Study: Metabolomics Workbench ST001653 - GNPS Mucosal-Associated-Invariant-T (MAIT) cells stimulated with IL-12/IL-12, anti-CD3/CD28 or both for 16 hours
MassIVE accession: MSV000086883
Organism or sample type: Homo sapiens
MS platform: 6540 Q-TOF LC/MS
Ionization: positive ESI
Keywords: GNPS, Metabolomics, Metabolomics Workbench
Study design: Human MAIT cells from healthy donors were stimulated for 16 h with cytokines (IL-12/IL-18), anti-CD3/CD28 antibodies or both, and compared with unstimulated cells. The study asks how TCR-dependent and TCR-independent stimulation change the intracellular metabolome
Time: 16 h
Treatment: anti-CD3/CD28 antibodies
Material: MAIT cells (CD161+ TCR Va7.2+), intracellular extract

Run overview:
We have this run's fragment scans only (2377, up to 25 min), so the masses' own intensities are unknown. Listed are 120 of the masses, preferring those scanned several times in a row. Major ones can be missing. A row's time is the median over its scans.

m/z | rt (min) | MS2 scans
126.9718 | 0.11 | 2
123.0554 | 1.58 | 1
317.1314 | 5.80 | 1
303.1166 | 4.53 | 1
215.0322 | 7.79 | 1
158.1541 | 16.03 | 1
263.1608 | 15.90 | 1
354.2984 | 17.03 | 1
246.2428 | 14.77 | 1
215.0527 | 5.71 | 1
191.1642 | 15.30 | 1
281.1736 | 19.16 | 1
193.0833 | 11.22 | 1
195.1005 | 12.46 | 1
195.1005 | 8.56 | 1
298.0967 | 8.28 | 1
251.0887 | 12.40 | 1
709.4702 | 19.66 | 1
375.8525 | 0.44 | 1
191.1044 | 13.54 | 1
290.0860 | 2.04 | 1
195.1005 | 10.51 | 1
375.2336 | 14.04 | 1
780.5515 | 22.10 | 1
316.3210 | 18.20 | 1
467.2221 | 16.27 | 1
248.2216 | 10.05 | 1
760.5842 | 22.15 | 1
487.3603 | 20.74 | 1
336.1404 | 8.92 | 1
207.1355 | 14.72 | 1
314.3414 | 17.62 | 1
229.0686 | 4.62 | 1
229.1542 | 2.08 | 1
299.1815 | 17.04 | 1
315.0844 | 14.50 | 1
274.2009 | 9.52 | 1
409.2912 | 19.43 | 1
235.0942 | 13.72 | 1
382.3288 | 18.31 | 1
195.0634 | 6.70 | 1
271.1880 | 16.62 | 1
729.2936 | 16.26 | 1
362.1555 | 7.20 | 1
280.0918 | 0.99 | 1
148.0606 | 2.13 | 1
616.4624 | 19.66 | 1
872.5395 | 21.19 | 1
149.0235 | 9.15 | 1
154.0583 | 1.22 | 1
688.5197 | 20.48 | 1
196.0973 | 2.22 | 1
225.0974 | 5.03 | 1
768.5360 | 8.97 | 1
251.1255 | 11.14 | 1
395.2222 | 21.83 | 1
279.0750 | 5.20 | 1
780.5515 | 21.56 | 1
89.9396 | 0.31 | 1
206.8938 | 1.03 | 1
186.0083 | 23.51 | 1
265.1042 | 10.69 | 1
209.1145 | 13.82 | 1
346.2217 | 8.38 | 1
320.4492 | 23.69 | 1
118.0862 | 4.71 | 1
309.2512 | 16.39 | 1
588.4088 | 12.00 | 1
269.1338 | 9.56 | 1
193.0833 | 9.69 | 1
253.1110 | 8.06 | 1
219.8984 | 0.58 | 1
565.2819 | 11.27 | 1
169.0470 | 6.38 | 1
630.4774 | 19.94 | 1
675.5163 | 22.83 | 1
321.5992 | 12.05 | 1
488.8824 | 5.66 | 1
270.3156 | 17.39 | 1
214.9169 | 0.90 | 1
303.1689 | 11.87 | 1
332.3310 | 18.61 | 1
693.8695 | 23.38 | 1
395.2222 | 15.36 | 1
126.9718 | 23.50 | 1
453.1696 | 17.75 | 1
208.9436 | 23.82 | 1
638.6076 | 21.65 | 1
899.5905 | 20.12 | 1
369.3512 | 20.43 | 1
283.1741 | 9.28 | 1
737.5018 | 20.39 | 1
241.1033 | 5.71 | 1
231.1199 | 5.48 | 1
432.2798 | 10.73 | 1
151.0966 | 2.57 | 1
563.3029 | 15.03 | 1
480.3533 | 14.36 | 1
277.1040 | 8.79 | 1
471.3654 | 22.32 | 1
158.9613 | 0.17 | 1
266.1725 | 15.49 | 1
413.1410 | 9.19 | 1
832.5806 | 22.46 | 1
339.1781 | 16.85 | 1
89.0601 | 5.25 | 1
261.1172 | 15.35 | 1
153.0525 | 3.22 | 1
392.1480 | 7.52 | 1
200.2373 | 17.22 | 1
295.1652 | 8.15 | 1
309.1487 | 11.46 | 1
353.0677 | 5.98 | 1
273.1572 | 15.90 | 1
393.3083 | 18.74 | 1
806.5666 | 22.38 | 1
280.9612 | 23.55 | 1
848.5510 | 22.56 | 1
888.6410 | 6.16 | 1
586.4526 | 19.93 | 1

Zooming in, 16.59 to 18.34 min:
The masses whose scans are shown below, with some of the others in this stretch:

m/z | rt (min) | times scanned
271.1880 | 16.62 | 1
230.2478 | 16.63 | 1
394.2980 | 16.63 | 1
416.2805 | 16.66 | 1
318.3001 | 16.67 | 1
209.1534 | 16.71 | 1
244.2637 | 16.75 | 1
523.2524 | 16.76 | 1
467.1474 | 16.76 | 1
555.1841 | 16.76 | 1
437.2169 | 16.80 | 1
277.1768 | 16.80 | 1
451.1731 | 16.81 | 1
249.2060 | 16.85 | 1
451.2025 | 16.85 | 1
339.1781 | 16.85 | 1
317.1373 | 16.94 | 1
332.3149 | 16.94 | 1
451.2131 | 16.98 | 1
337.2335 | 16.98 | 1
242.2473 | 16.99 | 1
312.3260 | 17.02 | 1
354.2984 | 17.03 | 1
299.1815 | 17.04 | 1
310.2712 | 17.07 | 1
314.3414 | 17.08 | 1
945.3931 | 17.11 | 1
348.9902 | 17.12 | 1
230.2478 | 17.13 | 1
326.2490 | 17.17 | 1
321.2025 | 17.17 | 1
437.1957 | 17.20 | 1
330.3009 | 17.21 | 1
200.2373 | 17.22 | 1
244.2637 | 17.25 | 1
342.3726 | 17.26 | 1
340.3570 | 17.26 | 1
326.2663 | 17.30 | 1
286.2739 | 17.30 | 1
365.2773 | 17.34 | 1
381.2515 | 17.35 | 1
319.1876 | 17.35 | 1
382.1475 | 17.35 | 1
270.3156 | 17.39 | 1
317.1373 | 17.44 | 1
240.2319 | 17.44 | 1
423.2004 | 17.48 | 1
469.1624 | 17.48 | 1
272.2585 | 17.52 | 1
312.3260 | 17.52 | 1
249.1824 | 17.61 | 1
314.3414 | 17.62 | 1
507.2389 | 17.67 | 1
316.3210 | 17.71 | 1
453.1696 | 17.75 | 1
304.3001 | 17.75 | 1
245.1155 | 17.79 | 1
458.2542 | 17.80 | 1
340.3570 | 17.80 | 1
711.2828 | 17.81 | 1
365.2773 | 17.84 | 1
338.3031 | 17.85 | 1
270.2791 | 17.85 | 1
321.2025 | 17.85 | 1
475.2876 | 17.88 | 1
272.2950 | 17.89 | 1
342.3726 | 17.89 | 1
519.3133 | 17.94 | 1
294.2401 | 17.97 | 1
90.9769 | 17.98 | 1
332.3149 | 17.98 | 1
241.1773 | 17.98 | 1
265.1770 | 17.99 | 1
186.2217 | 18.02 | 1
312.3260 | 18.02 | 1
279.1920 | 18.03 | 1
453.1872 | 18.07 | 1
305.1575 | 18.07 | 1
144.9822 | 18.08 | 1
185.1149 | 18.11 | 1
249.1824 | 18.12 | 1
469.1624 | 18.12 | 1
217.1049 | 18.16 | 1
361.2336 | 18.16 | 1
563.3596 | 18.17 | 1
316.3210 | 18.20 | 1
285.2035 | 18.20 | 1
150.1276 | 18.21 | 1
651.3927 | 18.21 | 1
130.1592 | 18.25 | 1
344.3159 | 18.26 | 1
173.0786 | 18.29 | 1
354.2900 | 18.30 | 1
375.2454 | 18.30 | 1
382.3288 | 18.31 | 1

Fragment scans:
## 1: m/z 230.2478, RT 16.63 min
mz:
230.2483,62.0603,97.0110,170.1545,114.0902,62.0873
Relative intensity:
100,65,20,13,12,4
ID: C14H32NO+; most likely C14H31NO as [M+H]+. No structure assigned.
Peak assignments: m/z 230.2483 C14H32NO+ (precursor) | m/z 62.0603 C2H8NO+

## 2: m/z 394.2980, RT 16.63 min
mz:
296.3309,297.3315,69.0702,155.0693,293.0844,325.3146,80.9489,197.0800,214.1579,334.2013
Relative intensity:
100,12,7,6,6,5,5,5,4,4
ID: Low-mass fragments fit 69.0702 C5H9+. Ranked ion formulas (unconfirmed): C20H44NO4S+, score 0.15. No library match.

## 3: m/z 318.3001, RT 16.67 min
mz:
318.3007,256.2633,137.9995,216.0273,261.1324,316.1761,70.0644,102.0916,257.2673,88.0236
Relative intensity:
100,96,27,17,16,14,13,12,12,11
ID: Composition C18H40NO3+; not identified further.
Peak assignments: m/z 318.3007 C18H40NO3+ (precursor) | m/z 256.2633 C16H34NO+ | m/z 102.0916 C5H12NO+ | m/z 70.0644 C4H8N+

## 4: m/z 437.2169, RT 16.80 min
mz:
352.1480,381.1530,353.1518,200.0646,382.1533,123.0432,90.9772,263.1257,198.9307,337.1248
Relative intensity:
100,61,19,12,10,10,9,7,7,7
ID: Ion formula probably C21H34NaO8+.
Peak assignments: m/z 381.1530 C17H26NaO8+ | m/z 352.1480 C16H25NaO7+• | m/z 337.1248 C15H22NaO7+ | m/z 263.1257 C13H20NaO4+ | m/z 123.0432 C7H7O2+

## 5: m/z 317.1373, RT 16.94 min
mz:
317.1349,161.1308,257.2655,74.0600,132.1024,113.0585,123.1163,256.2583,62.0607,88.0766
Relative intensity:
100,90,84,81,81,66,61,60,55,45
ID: Low-mass fragments fit 132.1024 C6H14NO2+, 123.1163 C9H15+, 74.0600 C3H8NO+, 62.0607 C2H8NO+. No formula scored well. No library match.

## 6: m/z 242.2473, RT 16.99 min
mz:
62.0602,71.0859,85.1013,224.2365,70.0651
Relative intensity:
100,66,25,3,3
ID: Composition C15H32NO+; not identified further.
Peak assignments: m/z 85.1013 C6H13+ | m/z 71.0859 C5H11+ | m/z 62.0602 C2H8NO+
Structure candidates for C15H31NO [M+H]+, most likely first: 2-(tridec-1-enylamino)ethanol, CCCCCCCCCCCC=CNCCO, p=0.13 | something else, p=0.87

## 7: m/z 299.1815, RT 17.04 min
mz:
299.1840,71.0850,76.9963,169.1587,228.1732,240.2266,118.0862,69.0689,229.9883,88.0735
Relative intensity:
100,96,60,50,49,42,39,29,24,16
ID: Low-mass fragments fit 118.0862 C5H12NO2+, 71.0850 C5H11+, 69.0689 C5H9+. No formula scored well. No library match.

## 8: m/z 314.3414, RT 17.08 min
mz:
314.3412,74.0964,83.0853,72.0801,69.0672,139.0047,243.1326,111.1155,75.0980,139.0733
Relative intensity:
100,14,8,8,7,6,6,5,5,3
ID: Ion formula probably C20H44NO+.

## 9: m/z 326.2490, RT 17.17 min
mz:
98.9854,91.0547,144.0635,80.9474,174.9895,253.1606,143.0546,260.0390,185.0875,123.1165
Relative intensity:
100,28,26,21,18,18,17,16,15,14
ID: Low-mass fragments fit 123.1165 C9H15+, 91.0547 C7H7+. Possible markers: 91.0547 (benzyl or tropylium). No formula scored well. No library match.

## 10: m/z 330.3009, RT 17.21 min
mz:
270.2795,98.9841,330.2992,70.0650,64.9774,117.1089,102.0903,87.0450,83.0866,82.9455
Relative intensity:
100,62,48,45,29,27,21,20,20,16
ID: Ion formula probably C19H40NO3+.
Peak assignments: m/z 330.2992 C19H40NO3+ (precursor) | m/z 270.2795 C17H36NO+ | m/z 102.0903 C5H12NO+ | m/z 87.0450 C4H7O2+ | m/z 70.0650 C4H8N+
Structure candidates, most likely first: 3-(3-dodecoxypropylamino)butanoic acid, CCCCCCCCCCCCOCCCNC(C)CC(=O)O as [M+H]+, p=0.14 | Methyl 10-oxooctadecanoate, CCCCCCCCC(=O)CCCCCCCCC(=O)OC as [M+NH4]+, p=0.05 | 3-[3-(11-methyldodecoxy)propylamino]propanoic acid, CC(C)CCCCCCCCCCOCCCNCCC(=O)O as [M+H]+, p=0.03 | something else, p=0.78

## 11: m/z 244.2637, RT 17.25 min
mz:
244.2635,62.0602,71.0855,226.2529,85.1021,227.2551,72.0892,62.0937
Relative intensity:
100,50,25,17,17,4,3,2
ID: C15H34NO+; most likely C15H33NO as [M+H]+. No structure assigned.
Peak assignments: m/z 244.2635 C15H34NO+ (precursor) | m/z 226.2529 C15H32N+ | m/z 85.1021 C6H13+ | m/z 71.0855 C5H11+ | m/z 62.0602 C2H8NO+
Structure candidates for C15H33NO [M+H]+, most likely first: 2-(tridecan-2-ylamino)ethanol, CCCCCCCCCCCC(C)NCCO, p=0.14 | something else, p=0.86

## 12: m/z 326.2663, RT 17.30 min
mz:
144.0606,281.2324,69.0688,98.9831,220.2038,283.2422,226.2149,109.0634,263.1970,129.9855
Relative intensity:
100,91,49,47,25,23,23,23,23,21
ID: Ion formula probably C17H37NNaO3+. Another ion of the same compound would help confirm this.

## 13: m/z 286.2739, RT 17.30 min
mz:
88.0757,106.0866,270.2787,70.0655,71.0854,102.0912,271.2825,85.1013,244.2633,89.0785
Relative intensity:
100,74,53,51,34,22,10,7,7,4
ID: Composition C17H36NO2+; not identified further.
Peak assignments: m/z 244.2633 C15H34NO+ | m/z 85.1013 C6H13+ | m/z 71.0854 C5H11+

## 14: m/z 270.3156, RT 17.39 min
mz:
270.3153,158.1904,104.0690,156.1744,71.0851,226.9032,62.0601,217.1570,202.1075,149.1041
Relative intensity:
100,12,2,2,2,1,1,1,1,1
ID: Composition C18H40N+; not identified further.
Peak assignments: m/z 270.3153 C18H40N+ (precursor) | m/z 158.1904 C10H24N+ | m/z 156.1744 C10H22N+ | m/z 71.0851 C5H11+

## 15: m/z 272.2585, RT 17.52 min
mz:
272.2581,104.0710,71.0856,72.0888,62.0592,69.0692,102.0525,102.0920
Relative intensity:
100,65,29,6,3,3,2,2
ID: Composition C16H34NO2+; not identified further.
Peak assignments: m/z 272.2581 C16H34NO2+ (precursor) | m/z 104.0710 C4H10NO2+ | m/z 71.0856 C5H11+ | m/z 69.0692 C5H9+ | m/z 62.0592 C2H8NO+

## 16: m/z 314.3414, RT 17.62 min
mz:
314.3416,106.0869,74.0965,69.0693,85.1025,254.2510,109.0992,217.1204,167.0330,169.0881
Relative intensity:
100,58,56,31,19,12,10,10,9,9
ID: Ion formula probably C20H44NO+.

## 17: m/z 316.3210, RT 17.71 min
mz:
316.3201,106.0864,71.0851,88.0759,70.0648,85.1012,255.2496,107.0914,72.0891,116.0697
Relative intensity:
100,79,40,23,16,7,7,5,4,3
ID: Composition C19H42NO2+; not identified further.
Peak assignments: m/z 316.3201 C19H42NO2+ (precursor) | m/z 85.1012 C6H13+ | m/z 71.0851 C5H11+

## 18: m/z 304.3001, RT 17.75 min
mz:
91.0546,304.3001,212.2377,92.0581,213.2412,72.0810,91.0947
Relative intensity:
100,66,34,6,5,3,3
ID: Benzododecinium, CCCCCCCCCCCC[N+](C)(C)Cc1ccccc1 or a close isomer (C21H38N, [M]+).
Peak assignments: m/z 304.3001 C21H38N+ (precursor) | m/z 212.2377 C14H30N+ | m/z 91.0546 C7H7+

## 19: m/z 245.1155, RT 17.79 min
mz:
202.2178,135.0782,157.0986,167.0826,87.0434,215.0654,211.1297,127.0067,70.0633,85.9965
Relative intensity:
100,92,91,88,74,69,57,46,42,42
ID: Low-mass fragments fit 87.0434 C4H7O2+. No formula scored well. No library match.

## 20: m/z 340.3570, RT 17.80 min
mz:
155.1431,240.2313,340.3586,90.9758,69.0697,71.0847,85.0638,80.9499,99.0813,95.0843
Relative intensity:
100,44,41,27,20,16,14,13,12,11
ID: Composition C22H46NO+; not identified further.
Peak assignments: m/z 340.3586 C22H46NO+ (precursor) | m/z 240.2313 C15H30NO+ | m/z 155.1431 C10H19O+ | m/z 99.0813 C6H11O+ | m/z 85.0638 C5H9O+ | m/z 71.0847 C5H11+ | m/z 69.0697 C5H9+
Structure candidates for C22H45NO [M+H]+, most likely first: Docosanamide, CCCCCCCCCCCCCCCCCCCCCC(N)=O, p=0.14 | N-(4-pentoxypent-4-enyl)-N-propylnonan-1-amine, C=C(CCCN(CCC)CCCCCCCCC)OCCCCC, p=0.04 | something else, p=0.82

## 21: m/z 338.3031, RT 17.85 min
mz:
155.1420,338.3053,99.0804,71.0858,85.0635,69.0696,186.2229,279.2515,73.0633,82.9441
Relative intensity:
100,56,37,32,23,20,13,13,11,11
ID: Low-mass fragments fit 71.0858 C5H11+, 69.0696 C5H9+. Ranked ion formulas (unconfirmed): C21H40NO2+, score 0.23. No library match.

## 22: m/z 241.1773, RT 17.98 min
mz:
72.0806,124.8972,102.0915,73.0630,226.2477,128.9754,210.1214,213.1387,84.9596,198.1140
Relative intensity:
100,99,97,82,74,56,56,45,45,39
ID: No formula scored well. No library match.

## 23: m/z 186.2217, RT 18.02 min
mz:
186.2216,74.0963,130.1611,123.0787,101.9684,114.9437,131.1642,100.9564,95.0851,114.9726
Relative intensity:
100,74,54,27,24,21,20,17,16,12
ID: Composition C12H28N+; not identified further. This scan alone may not settle the call.

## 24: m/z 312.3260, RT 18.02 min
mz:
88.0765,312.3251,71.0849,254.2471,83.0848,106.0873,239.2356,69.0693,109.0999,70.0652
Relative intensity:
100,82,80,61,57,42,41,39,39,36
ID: Composition C20H42NO+; not identified further.
Peak assignments: m/z 312.3251 C20H42NO+ (precursor) | m/z 254.2471 C16H32NO+ | m/z 239.2356 C16H31O+ | m/z 88.0765 C4H10NO+ | m/z 83.0848 C6H11+ | m/z 71.0849 C5H11+ | m/z 70.0652 C4H8N+ | m/z 69.0693 C5H9+

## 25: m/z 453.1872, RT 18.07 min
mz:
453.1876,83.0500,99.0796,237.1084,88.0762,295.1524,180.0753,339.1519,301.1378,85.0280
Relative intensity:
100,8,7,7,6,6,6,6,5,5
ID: Low-mass fragments fit 88.0762 C4H10NO+, 85.0280 C4H5O2+, 83.0500 C5H7O+. No formula scored well. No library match.

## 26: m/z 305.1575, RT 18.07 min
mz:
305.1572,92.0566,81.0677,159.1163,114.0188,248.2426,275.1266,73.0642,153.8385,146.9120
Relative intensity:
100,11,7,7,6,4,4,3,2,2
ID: Low-mass fragments fit 159.1163 C12H15+, 114.0188 C4H4NO3+. No formula scored well. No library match.

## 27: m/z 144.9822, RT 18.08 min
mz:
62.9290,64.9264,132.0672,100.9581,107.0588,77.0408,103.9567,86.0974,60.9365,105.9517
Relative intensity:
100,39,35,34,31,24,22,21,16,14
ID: Likely inorganic or metal-containing ion.

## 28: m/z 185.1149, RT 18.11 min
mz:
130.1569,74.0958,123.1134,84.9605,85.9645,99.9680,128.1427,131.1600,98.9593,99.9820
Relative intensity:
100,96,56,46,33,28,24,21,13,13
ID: Low-mass fragments fit 74.0958 C4H12N+. No formula scored well. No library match.

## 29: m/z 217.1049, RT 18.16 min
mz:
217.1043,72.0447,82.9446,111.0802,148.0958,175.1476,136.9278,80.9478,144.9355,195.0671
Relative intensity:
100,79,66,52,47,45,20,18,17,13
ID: Low-mass fragments fit 148.0958 C6H14NO3+, 72.0447 C3H6NO+. No formula scored well. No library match.

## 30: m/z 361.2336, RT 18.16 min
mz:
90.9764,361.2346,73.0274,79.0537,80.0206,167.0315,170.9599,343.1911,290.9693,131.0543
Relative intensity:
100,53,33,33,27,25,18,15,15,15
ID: Low-mass fragments fit 79.0537 C6H7+, 73.0274 C3H5O2+. No formula scored well. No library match.

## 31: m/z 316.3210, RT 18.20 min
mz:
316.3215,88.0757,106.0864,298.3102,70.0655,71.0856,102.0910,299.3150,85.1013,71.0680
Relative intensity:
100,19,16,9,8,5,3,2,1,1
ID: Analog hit: 2,2'-(Tetradecylimino)diethanol | CCCCCCCCCCCCCCN(CCO)CCO | [M+H]+ | delta +14.0157 | +CH2. Ion C19H42NO2+, neutral C19H41NO2. Most simply one more CH2 (methylated form or homolog), position undetermined. The scaffold is a hypothesis.
Peak assignments: m/z 316.3215 C19H42NO2+ (precursor) | m/z 298.3102 C19H40NO+ | m/z 106.0864 C4H12NO2+ | m/z 102.0910 C5H12NO+ | m/z 88.0757 C4H10NO+ | m/z 85.1013 C6H13+ | m/z 71.0856 C5H11+ | m/z 70.0655 C4H8N+

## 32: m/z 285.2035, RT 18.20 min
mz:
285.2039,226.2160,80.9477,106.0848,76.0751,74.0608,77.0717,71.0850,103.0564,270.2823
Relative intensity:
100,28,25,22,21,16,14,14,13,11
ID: Low-mass fragments fit 77.0717 C2H9N2O+, 76.0751 C3H10NO+, 74.0608 C3H8NO+, 71.0850 C5H11+. No formula scored well. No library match.

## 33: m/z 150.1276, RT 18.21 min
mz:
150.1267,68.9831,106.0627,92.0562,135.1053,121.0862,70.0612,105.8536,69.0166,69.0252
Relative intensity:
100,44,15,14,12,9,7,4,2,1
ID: Ion formula probably C10H16N+. This scan alone may not settle the call.

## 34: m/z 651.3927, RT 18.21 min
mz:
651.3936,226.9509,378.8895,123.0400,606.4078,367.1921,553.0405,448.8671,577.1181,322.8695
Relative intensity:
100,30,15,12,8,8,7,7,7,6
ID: Ion formula probably C30H60NaO13+. Another ion of the same compound would help confirm this.

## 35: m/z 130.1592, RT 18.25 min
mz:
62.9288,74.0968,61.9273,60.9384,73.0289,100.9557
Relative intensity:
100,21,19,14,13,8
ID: Ion formula probably C8H20N+. Some main peaks are unassigned, so the spectrum may be mixed.

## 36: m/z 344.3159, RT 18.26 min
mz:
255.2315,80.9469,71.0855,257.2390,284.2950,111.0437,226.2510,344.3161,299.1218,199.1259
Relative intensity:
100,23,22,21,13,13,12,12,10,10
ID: Composition C20H42NO3+; not identified further.
Peak assignments: m/z 344.3161 C20H42NO3+ (precursor) | m/z 284.2950 C18H38NO+ | m/z 255.2315 C16H31O2+ | m/z 111.0437 C6H7O2+ | m/z 71.0855 C5H11+

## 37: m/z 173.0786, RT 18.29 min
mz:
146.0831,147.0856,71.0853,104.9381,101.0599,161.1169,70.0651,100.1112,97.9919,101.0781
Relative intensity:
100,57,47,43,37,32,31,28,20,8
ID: Low-mass fragments fit 101.0599 C5H9O2+, 71.0853 C5H11+, 70.0651 C4H8N+. Possible markers: 70.0651 (proline immonium). No formula scored well. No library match.

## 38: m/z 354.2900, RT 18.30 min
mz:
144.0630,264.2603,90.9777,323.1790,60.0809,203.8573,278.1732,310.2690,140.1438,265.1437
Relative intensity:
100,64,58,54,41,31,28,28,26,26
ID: Low-mass fragments fit 140.1438 C9H18N+, 60.0809 C3H10N+. No formula scored well. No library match.

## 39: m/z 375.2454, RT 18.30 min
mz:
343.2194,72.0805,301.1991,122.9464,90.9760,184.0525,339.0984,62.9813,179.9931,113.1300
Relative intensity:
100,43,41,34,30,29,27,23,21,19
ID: Precursor loses CH4O to 343.2194. Low-mass fragments fit 72.0805 C4H10N+. No formula scored well. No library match.

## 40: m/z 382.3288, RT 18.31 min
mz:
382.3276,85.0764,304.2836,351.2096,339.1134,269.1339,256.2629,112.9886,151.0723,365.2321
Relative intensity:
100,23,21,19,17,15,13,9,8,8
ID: Ion formula probably C21H45NNaO3+. Another ion of the same compound would help confirm this.

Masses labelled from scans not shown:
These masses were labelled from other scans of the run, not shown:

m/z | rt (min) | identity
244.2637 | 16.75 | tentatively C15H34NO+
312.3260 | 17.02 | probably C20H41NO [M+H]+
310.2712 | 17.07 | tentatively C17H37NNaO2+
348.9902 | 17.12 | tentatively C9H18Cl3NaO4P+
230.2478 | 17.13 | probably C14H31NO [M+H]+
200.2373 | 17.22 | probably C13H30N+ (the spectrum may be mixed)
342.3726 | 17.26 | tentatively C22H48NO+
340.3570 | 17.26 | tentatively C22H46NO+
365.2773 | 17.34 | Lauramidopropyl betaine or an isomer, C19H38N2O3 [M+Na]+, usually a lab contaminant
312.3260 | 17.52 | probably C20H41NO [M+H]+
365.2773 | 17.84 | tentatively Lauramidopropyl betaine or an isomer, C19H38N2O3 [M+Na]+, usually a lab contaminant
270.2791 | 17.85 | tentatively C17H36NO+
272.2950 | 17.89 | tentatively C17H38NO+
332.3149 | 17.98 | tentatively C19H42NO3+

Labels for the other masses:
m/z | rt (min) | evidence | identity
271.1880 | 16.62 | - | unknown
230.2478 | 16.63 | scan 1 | probably C14H31NO [M+H]+
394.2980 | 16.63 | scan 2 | unknown
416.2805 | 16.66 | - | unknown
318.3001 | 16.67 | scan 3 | C18H40NO3+
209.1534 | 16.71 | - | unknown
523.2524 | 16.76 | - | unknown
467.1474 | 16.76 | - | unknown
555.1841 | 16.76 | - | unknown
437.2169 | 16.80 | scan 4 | tentatively C21H34NaO8+
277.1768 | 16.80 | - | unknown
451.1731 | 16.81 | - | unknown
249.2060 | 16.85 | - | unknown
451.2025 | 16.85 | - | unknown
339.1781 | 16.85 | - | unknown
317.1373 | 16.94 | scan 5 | unknown
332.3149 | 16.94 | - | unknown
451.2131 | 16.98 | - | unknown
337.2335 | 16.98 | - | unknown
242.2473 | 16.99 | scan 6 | C15H32NO+
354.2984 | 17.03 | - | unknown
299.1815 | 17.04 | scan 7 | unknown
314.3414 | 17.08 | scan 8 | tentatively C20H44NO+
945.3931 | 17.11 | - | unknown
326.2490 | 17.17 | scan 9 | unknown
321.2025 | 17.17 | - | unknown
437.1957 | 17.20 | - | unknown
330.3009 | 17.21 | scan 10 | tentatively C19H40NO3+
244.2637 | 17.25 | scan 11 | probably C15H33NO [M+H]+
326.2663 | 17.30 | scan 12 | tentatively C17H37NNaO3+
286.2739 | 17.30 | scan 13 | C17H36NO2+
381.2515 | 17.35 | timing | probably [M+K]+ of the molecule that gives 365.2773 (Lauramidopropyl betaine or an isomer), usually a lab contaminant
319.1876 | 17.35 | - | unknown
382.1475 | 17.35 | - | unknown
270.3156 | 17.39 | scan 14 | C18H40N+
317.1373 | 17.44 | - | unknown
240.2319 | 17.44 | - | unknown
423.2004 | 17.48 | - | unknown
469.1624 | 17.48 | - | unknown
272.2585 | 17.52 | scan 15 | C16H34NO2+
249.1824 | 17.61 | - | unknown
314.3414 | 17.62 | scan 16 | tentatively C20H44NO+
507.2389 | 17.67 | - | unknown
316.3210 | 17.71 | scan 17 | C19H42NO2+
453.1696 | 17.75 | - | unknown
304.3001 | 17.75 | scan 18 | Benzododecinium or an isomer, C21H38N [M]+, usually a lab contaminant
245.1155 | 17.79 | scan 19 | unknown
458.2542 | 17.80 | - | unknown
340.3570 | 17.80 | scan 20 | C22H46NO+
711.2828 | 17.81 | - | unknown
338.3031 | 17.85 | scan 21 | unknown
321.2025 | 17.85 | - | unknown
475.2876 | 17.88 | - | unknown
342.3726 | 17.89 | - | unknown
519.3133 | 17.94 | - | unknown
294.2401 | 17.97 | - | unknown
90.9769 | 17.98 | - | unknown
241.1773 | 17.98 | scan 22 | unknown
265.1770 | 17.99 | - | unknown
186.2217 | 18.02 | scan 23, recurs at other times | probably C12H28N+ (perhaps background, or a peak's tail)
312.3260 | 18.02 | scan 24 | C20H42NO+
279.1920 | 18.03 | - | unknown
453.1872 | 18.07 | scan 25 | unknown
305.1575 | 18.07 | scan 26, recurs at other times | unknown (perhaps background, or a peak's tail)
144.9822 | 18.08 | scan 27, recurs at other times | probably an inorganic or metal-containing ion (perhaps background, or a peak's tail)
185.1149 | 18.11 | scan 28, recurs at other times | unknown (perhaps background, or a peak's tail)
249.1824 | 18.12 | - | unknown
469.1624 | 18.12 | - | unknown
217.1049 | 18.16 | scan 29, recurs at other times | unknown (perhaps background, or a peak's tail)
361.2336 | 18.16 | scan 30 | unknown
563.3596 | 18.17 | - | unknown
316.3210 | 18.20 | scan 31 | probably C19H41NO2 [M+H]+
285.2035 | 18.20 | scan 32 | unknown
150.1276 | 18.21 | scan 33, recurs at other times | tentatively C10H16N+ (perhaps background, or a peak's tail)
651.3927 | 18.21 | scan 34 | tentatively C30H60NaO13+
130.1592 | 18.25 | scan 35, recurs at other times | tentatively C8H20N+ (the spectrum may be mixed) (perhaps background, or a peak's tail)
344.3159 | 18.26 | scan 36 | C20H42NO3+
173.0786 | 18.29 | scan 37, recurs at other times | unknown (perhaps background, or a peak's tail)
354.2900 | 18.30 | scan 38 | unknown
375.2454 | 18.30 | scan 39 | unknown
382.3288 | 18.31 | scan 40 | tentatively C21H45NNaO3+

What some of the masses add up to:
- At 17.34 min, 2 masses probably come from one molecule, Lauramidopropyl betaine or an isomer (C19H38N2O3), usually a lab contaminant: 365.2773 [M+Na]+ and 381.2515 [M+K]+.